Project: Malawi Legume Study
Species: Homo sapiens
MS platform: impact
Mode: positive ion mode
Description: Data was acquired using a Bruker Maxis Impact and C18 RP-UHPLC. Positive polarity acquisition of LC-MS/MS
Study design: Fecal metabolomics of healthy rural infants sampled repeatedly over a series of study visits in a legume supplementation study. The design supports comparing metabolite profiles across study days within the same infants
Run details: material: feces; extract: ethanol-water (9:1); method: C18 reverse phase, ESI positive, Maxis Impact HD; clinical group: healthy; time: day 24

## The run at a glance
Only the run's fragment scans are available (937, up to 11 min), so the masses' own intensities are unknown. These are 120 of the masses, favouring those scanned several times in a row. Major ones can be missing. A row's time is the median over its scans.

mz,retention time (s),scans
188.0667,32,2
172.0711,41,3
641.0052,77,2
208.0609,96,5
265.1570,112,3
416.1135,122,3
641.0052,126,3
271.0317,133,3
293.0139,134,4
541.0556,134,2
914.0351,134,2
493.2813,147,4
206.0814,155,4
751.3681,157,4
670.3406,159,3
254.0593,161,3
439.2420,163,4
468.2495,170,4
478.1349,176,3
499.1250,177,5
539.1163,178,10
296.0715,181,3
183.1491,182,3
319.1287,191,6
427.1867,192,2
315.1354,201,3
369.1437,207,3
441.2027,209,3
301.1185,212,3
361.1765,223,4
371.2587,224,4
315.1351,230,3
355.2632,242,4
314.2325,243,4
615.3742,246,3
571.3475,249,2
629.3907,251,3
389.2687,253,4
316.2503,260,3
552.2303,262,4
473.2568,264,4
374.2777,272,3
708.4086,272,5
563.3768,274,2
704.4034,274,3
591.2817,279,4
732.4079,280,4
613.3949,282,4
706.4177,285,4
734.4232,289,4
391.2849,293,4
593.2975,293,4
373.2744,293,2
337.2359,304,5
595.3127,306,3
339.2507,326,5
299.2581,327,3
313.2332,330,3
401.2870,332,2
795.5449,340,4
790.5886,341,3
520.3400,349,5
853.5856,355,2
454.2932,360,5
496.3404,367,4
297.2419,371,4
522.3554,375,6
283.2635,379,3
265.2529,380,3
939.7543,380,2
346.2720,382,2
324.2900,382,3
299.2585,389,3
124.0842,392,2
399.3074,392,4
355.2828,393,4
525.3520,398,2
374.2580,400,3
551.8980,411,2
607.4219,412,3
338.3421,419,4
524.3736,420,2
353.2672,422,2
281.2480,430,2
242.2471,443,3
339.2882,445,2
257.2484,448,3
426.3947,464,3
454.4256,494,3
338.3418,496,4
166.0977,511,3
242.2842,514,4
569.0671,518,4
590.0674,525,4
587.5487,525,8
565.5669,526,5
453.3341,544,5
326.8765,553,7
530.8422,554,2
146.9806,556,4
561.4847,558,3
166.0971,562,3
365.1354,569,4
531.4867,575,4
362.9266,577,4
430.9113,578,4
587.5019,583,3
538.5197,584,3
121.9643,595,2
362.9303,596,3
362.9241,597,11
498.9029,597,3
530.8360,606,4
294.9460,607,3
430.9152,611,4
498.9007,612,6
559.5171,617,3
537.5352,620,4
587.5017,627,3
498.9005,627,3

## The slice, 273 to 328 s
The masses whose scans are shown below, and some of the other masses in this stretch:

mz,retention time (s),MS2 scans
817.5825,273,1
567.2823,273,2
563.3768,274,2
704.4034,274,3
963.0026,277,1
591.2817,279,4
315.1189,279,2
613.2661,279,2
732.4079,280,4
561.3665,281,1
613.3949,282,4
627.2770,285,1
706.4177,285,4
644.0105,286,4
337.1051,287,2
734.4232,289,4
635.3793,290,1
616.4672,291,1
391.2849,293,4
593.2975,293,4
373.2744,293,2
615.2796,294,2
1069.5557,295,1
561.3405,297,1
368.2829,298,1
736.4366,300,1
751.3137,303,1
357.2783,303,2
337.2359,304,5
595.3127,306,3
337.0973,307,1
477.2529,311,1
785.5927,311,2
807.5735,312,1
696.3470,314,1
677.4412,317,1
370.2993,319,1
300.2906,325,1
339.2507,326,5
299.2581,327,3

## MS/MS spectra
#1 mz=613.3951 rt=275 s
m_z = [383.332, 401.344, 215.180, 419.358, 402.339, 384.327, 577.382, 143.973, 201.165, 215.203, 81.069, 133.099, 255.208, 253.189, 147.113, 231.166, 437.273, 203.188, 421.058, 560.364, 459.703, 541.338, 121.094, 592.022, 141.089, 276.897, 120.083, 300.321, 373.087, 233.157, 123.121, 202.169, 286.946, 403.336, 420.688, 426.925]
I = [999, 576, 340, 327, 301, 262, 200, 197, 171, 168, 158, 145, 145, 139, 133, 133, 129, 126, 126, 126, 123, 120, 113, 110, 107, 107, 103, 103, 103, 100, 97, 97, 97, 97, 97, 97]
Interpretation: Ion formula C33H57O10+; adduct and structure open.

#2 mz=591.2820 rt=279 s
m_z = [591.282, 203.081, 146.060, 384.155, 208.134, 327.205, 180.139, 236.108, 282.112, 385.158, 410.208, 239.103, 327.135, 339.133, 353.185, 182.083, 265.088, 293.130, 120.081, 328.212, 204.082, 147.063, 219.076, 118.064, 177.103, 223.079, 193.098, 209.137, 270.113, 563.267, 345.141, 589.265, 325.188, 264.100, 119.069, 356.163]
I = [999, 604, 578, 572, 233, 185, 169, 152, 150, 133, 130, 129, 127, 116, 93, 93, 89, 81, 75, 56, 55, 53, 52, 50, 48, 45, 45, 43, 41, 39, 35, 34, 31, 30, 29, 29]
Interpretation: Tentative composition C32H39N4O7+.
Annotated peaks:
  118.064: C8H8N+
  120.081: C8H10N+
  146.060: C9H8NO+
  177.103: C10H13N2O+
  180.139: C11H18NO+
  193.098: C10H13N2O2+
  203.081: C11H11N2O2+
  208.134: C12H18NO2+
  219.076: C11H11N2O3+
  236.108: C16H14NO+
  239.103: C11H15N2O4+
  270.113: C16H16NO3+
  282.112: C17H16NO3+
  293.130: C18H17N2O2+
  325.188: C15H25N4O4+
  327.135: C18H19N2O4+
  328.212: C17H30NO5+
  345.141: C13H21N4O7+
  353.185: C21H25N2O3+
  384.155: C20H22N3O5+
  410.208: C23H28N3O4+
  591.282: C32H39N4O7+ precursor

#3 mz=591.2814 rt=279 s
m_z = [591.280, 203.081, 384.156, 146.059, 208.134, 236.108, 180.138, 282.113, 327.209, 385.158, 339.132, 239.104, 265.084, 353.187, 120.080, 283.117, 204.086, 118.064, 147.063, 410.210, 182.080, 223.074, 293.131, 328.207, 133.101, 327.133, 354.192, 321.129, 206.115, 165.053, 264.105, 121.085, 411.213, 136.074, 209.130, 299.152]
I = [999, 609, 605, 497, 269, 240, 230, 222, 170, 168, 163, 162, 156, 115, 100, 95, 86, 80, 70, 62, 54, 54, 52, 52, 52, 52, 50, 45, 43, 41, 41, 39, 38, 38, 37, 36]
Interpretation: Tentative composition C32H39N4O7+.
Annotated peaks:
  120.080: C8H10N+
  133.101: C10H13+
  180.138: C11H18NO+
  203.081: C11H11N2O2+
  208.134: C12H18NO2+
  236.108: C16H14NO+
  239.104: C11H15N2O4+
  282.113: C17H16NO3+
  299.152: C16H19N4O2+
  321.129: C24H17O+
  327.133: C18H19N2O4+
  353.187: C21H25N2O3+
  411.213: C20H31N2O7+
  591.280: C32H39N4O7+ precursor

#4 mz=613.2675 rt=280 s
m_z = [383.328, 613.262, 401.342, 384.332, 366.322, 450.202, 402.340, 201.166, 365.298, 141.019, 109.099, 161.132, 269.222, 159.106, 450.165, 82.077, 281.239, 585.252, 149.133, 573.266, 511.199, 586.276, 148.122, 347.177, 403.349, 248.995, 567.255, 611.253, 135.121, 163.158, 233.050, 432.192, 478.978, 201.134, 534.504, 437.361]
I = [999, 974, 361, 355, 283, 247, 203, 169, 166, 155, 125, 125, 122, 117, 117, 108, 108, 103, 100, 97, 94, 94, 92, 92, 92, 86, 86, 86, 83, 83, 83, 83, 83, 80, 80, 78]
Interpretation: By mass alone: 161.132 C12H17+, 149.133 C11H17+.

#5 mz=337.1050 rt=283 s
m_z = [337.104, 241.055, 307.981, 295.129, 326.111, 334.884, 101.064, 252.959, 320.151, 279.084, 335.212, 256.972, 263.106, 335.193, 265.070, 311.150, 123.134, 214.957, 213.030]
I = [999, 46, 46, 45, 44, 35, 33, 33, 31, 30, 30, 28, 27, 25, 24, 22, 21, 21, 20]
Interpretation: Ion formula C18H18NaO5+; adduct and structure open. This ion alone may not settle the call.

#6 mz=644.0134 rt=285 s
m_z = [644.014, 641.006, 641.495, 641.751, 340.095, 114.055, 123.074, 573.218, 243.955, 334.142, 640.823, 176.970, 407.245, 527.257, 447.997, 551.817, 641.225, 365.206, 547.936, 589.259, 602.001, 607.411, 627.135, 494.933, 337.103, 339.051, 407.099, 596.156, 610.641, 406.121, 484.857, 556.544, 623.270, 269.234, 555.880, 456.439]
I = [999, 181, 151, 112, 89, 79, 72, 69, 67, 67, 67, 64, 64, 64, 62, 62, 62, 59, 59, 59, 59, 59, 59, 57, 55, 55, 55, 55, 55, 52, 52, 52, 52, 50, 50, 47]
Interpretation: Losses from the precursor: C2H2O to 602.001. By mass alone: 114.055 C5H8NO2+.

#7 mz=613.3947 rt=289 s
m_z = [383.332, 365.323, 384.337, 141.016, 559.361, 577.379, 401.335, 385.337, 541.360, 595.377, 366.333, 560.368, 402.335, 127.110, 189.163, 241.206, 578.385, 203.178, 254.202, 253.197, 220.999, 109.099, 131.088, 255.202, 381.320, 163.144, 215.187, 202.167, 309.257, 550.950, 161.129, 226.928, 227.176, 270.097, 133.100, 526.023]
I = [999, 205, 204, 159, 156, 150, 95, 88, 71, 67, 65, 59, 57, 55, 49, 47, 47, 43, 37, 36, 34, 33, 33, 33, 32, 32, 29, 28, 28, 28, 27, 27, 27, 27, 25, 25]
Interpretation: Likely formula C33H56O10 ([M+H]+, ion C33H57O10+). This scan alone may not settle the call.
Candidates for C33H56O10 [M+H]+, with the chance of each:
  cholestane-3,7,12,25-tetrol-3-glucuronide, CC(CCCC(C)(C)O)C1CCC2C3C(O)CC4CC(OC5OC(C(=O)O)C(O)C(O)C5O)CCC4(C)C3CC(O)C12C, p=0.19
  something else, p=0.81
Annotated peaks:
  189.163: C14H21+
  383.332: C27H43O+
  559.361: C33H51O7+

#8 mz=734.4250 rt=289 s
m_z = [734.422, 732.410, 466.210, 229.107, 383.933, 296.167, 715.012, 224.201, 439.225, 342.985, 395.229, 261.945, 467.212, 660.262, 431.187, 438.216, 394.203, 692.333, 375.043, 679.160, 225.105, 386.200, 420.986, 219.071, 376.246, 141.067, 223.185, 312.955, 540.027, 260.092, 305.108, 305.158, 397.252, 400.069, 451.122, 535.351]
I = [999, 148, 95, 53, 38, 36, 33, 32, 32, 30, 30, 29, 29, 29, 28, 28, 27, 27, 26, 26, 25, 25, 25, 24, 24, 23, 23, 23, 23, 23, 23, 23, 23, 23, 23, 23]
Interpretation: Formula candidates: C43H60NO9+, score 0.09.

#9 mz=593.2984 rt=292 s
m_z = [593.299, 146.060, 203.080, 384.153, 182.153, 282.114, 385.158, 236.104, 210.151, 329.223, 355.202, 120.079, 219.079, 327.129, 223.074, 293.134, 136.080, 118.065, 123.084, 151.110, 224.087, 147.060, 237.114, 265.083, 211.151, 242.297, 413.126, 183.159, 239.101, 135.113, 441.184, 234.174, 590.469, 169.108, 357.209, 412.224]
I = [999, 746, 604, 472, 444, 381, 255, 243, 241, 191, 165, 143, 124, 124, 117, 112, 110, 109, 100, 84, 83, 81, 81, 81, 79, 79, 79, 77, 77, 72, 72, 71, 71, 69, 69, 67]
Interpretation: Tentative composition C32H41N4O7+.
Annotated peaks:
  118.065: C8H8N+
  135.113: C5H15N2O2+
  146.060: C9H8NO+
  169.108: C7H13N4O+
  183.159: C9H19N4+
  203.080: C11H11N2O2+
  223.074: C15H11O2+
  224.087: C6H14N3O6+
  237.114: C14H13N4+
  265.083: C12H13N2O5+
  282.114: C17H16NO3+
  327.129: C13H19N4O6+
  329.223: C20H29N2O2+
  355.202: C21H27N2O3+
  357.209: C23H25N4+
  384.153: C20H22N3O5+
  412.224: C23H30N3O4+
  593.299: C32H41N4O7+ precursor

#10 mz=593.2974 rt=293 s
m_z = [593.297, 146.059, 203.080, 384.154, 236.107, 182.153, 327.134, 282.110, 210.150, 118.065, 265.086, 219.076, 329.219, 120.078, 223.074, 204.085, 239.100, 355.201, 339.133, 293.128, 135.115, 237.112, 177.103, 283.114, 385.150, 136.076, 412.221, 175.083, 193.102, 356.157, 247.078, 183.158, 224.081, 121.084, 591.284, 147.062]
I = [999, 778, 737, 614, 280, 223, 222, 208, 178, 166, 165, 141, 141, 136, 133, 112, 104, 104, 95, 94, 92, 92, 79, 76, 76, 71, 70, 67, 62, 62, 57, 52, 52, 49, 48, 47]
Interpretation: Tentative composition C32H41N4O7+.
Annotated peaks:
  118.065: C8H8N+
  136.076: C8H10NO+
  146.059: C9H8NO+
  175.083: C5H11N4O3+
  177.103: C10H13N2O+
  182.153: C11H20NO+
  193.102: C15H13+
  203.080: C11H11N2O2+
  210.150: C12H20NO2+
  219.076: C11H11N2O3+
  224.081: C13H10N3O+
  236.107: C16H14NO+
  265.086: C17H13O3+
  293.128: C18H17N2O2+
  327.134: C18H19N2O4+
  329.219: C15H29N4O4+
  355.201: C21H27N2O3+
  384.154: C20H22N3O5+
  385.150: C19H21N4O5+
  593.297: C32H41N4O7+ precursor

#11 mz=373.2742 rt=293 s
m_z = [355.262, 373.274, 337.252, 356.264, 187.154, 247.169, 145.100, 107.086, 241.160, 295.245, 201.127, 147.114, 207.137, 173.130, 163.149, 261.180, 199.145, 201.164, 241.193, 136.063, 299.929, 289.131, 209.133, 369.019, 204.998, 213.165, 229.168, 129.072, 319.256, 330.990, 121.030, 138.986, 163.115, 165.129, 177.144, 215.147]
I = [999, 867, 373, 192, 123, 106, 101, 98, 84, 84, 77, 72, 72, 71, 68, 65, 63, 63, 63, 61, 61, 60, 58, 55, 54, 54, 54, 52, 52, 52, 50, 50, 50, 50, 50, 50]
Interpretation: Ion formula C24H37O3+; adduct and structure open.
Annotated peaks:
  107.086: C8H11+
  121.030: C7H5O2+
  145.100: C11H13+
  163.149: C12H19+
  165.129: C11H17O+
  201.127: C14H17O+
  201.164: C15H21+
  207.137: C13H19O2+
  213.165: C16H21+
  241.160: C17H21O+
  247.169: C16H23O2+
  337.252: C24H33O+
  355.262: C24H35O2+
  373.274: C24H37O3+ precursor

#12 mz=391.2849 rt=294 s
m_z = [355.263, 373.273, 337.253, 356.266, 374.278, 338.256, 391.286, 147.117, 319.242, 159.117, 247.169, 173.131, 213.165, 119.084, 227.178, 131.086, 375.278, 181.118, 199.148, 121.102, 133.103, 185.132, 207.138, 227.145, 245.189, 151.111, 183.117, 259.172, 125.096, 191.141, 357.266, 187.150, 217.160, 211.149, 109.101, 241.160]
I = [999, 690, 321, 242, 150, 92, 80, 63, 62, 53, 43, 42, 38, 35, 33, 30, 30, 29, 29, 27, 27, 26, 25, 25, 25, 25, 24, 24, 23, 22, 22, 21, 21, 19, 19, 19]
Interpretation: [M+H]+ of C24H38O4; best candidate, uncertain: 12-Ketolithocholic acid, CC(CCC(=O)O)C1CCC2C3CCC4CC(O)CCC4(C)C3CC(=O)C12C. Likely class: Steroids and steroid derivatives.
Candidates for C24H38O4 [M+H]+, with the chance of each:
  12-Ketolithocholic acid, CC(CCC(=O)O)C1CCC2C3CCC4CC(O)CCC4(C)C3CC(=O)C12C, p=0.57
  CC(CCC(=O)O)C1CCC2C3CCC4CCCCC4(C)C3C(=O)C(O)C12C, p=0.07
  3beta-Hydroxy-11-oxo-5beta-cholan-24-oic Acid, CC(CCC(=O)O)C1CCC2C3CCC4CC(O)CCC4(C)C3C(=O)CC12C, p=0.04
  3a,7k-chenodeoxy-cholic-acid, CC(CCC(=O)O)C1CCC2C3C(=O)CC4CC(O)CCC4(C)C3CCC12C, p=0.04
  7beta-Hydroxy-12-oxo-5beta-cholan-24-oic Acid, CC(CCC(=O)O)C1CCC2C3C(O)CC4CCCCC4(C)C3CC(=O)C12C, p=0.04
  something else, p=0.24
Annotated peaks:
  147.117: C11H15+
  159.117: C12H15+
  173.131: C13H17+
  247.169: C16H23O2+
  319.242: C24H31+
  337.253: C24H33O+
  355.263: C24H35O2+
  373.273: C24H37O3+
  391.286: C24H39O4+ precursor

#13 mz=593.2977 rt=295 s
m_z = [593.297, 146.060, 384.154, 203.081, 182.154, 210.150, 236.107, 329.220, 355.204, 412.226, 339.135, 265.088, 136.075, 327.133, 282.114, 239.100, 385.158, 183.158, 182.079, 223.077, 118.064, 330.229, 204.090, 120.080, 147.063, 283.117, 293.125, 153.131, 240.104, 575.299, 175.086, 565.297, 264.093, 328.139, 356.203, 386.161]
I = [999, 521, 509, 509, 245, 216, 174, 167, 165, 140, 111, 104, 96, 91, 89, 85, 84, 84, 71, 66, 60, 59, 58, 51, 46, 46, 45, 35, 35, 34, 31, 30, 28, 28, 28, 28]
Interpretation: Tentative composition C32H41N4O7+.
Annotated peaks:
  118.064: C8H8N+
  136.075: C8H10NO+
  146.060: C9H8NO+
  175.086: C10H11N2O+
  182.154: C11H20NO+
  203.081: C11H11N2O2+
  210.150: C12H20NO2+
  223.077: C15H11O2+
  236.107: C16H14NO+
  239.100: C6H15N4O6+
  265.088: C17H13O3+
  282.114: C17H16NO3+
  293.125: C13H17N4O4+
  327.133: C18H19N2O4+
  329.220: C15H29N4O4+
  330.229: C17H32NO5+
  339.135: C19H19N2O4+
  356.203: C25H26NO+
  384.154: C20H22N3O5+
  593.297: C32H41N4O7+ precursor

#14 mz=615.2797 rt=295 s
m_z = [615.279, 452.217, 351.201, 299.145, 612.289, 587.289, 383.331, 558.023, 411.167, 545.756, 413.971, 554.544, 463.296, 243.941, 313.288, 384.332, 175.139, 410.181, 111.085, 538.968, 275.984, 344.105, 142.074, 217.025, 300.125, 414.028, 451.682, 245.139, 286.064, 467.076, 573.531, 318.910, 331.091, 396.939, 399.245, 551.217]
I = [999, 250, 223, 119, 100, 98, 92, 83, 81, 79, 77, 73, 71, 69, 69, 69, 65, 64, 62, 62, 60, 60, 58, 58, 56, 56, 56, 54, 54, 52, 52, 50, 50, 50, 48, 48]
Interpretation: Tentative composition C32H40N4NaO7+. This ion alone may not settle the call.

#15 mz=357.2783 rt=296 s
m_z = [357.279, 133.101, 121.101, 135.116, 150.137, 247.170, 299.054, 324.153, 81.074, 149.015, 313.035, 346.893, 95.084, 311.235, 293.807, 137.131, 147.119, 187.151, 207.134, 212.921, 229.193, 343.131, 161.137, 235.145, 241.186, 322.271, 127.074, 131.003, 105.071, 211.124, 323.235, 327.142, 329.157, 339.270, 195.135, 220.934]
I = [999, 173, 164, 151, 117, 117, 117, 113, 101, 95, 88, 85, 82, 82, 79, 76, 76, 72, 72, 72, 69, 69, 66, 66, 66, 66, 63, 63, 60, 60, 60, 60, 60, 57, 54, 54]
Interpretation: Ion formula C24H37O2+; adduct and structure open.

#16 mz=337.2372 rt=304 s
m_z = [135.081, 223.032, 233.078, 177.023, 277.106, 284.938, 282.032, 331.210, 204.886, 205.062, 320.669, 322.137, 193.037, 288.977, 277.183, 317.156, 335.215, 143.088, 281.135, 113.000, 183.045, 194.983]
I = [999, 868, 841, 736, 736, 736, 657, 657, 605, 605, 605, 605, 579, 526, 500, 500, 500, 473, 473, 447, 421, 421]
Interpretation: Tentative composition C20H33O4+. This scan alone may not settle the call.

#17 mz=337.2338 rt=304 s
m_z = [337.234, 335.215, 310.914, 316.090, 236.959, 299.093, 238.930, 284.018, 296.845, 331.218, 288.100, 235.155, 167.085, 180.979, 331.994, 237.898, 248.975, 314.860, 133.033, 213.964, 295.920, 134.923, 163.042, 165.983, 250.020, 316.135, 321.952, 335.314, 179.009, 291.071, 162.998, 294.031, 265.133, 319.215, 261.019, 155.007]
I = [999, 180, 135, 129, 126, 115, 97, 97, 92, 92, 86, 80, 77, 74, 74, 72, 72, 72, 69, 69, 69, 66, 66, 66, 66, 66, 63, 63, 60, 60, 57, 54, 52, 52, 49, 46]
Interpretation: Tentative composition C18H34NaO4+. This ion alone may not settle the call.

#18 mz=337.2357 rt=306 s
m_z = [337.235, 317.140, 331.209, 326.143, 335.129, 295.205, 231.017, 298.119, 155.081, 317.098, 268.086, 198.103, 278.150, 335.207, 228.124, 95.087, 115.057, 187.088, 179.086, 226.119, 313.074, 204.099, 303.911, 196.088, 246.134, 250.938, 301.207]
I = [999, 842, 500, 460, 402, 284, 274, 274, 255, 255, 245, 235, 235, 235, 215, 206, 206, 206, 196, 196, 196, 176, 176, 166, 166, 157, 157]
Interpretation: Tentative composition C20H33O4+. This scan alone may not settle the call.

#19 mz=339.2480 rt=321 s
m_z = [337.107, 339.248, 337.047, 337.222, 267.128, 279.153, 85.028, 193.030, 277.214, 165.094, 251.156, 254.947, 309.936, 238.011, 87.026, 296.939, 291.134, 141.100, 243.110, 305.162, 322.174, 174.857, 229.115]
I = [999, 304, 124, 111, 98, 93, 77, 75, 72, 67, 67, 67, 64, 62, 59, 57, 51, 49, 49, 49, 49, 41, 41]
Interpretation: Tentative composition C18H36NaO4+. This scan alone may not settle the call. Much of the strong signal is not assigned to this ion.

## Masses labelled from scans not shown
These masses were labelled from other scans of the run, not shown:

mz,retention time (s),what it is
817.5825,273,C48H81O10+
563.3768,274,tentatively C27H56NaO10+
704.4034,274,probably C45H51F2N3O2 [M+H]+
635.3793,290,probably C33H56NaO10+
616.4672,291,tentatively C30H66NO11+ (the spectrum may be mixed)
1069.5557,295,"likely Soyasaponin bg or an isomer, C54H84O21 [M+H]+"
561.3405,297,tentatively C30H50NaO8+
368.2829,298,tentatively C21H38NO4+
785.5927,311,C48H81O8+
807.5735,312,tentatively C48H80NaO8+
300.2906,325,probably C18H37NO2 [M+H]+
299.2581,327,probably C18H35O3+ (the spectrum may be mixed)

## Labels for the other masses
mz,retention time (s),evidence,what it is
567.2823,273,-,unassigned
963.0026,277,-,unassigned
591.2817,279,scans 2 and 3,tentatively C32H39N4O7+
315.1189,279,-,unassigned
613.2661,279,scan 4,unassigned
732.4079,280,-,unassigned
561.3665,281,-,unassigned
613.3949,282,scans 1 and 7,probably C33H56O10 [M+H]+
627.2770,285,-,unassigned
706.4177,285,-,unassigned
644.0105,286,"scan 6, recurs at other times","unassigned (perhaps background, or a peak's tail)"
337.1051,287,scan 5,probably C18H18NaO5+
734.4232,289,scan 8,unassigned
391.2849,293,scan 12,"tentatively 12-Ketolithocholic acid, C24H38O4 [M+H]+"
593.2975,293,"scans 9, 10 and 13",tentatively C32H41N4O7+
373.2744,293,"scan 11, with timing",probably [M+H-H2O]+ of the molecule that gives 391.2849 (tentatively 12-Ketolithocholic acid)
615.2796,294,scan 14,tentatively C32H40N4NaO7+
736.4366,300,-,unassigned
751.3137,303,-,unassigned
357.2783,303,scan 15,probably C24H37O2+
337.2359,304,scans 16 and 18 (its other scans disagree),tentatively C20H33O4+
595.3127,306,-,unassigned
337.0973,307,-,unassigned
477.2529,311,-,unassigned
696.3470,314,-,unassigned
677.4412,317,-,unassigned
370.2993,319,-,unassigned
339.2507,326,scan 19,tentatively C18H36NaO4+ (the spectrum may be mixed)

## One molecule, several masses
- At 293 s, 2 masses probably come from one molecule, tentatively 12-Ketolithocholic acid (C24H38O4): 391.2849 [M+H]+ and 373.2744 [M+H-H2O]+.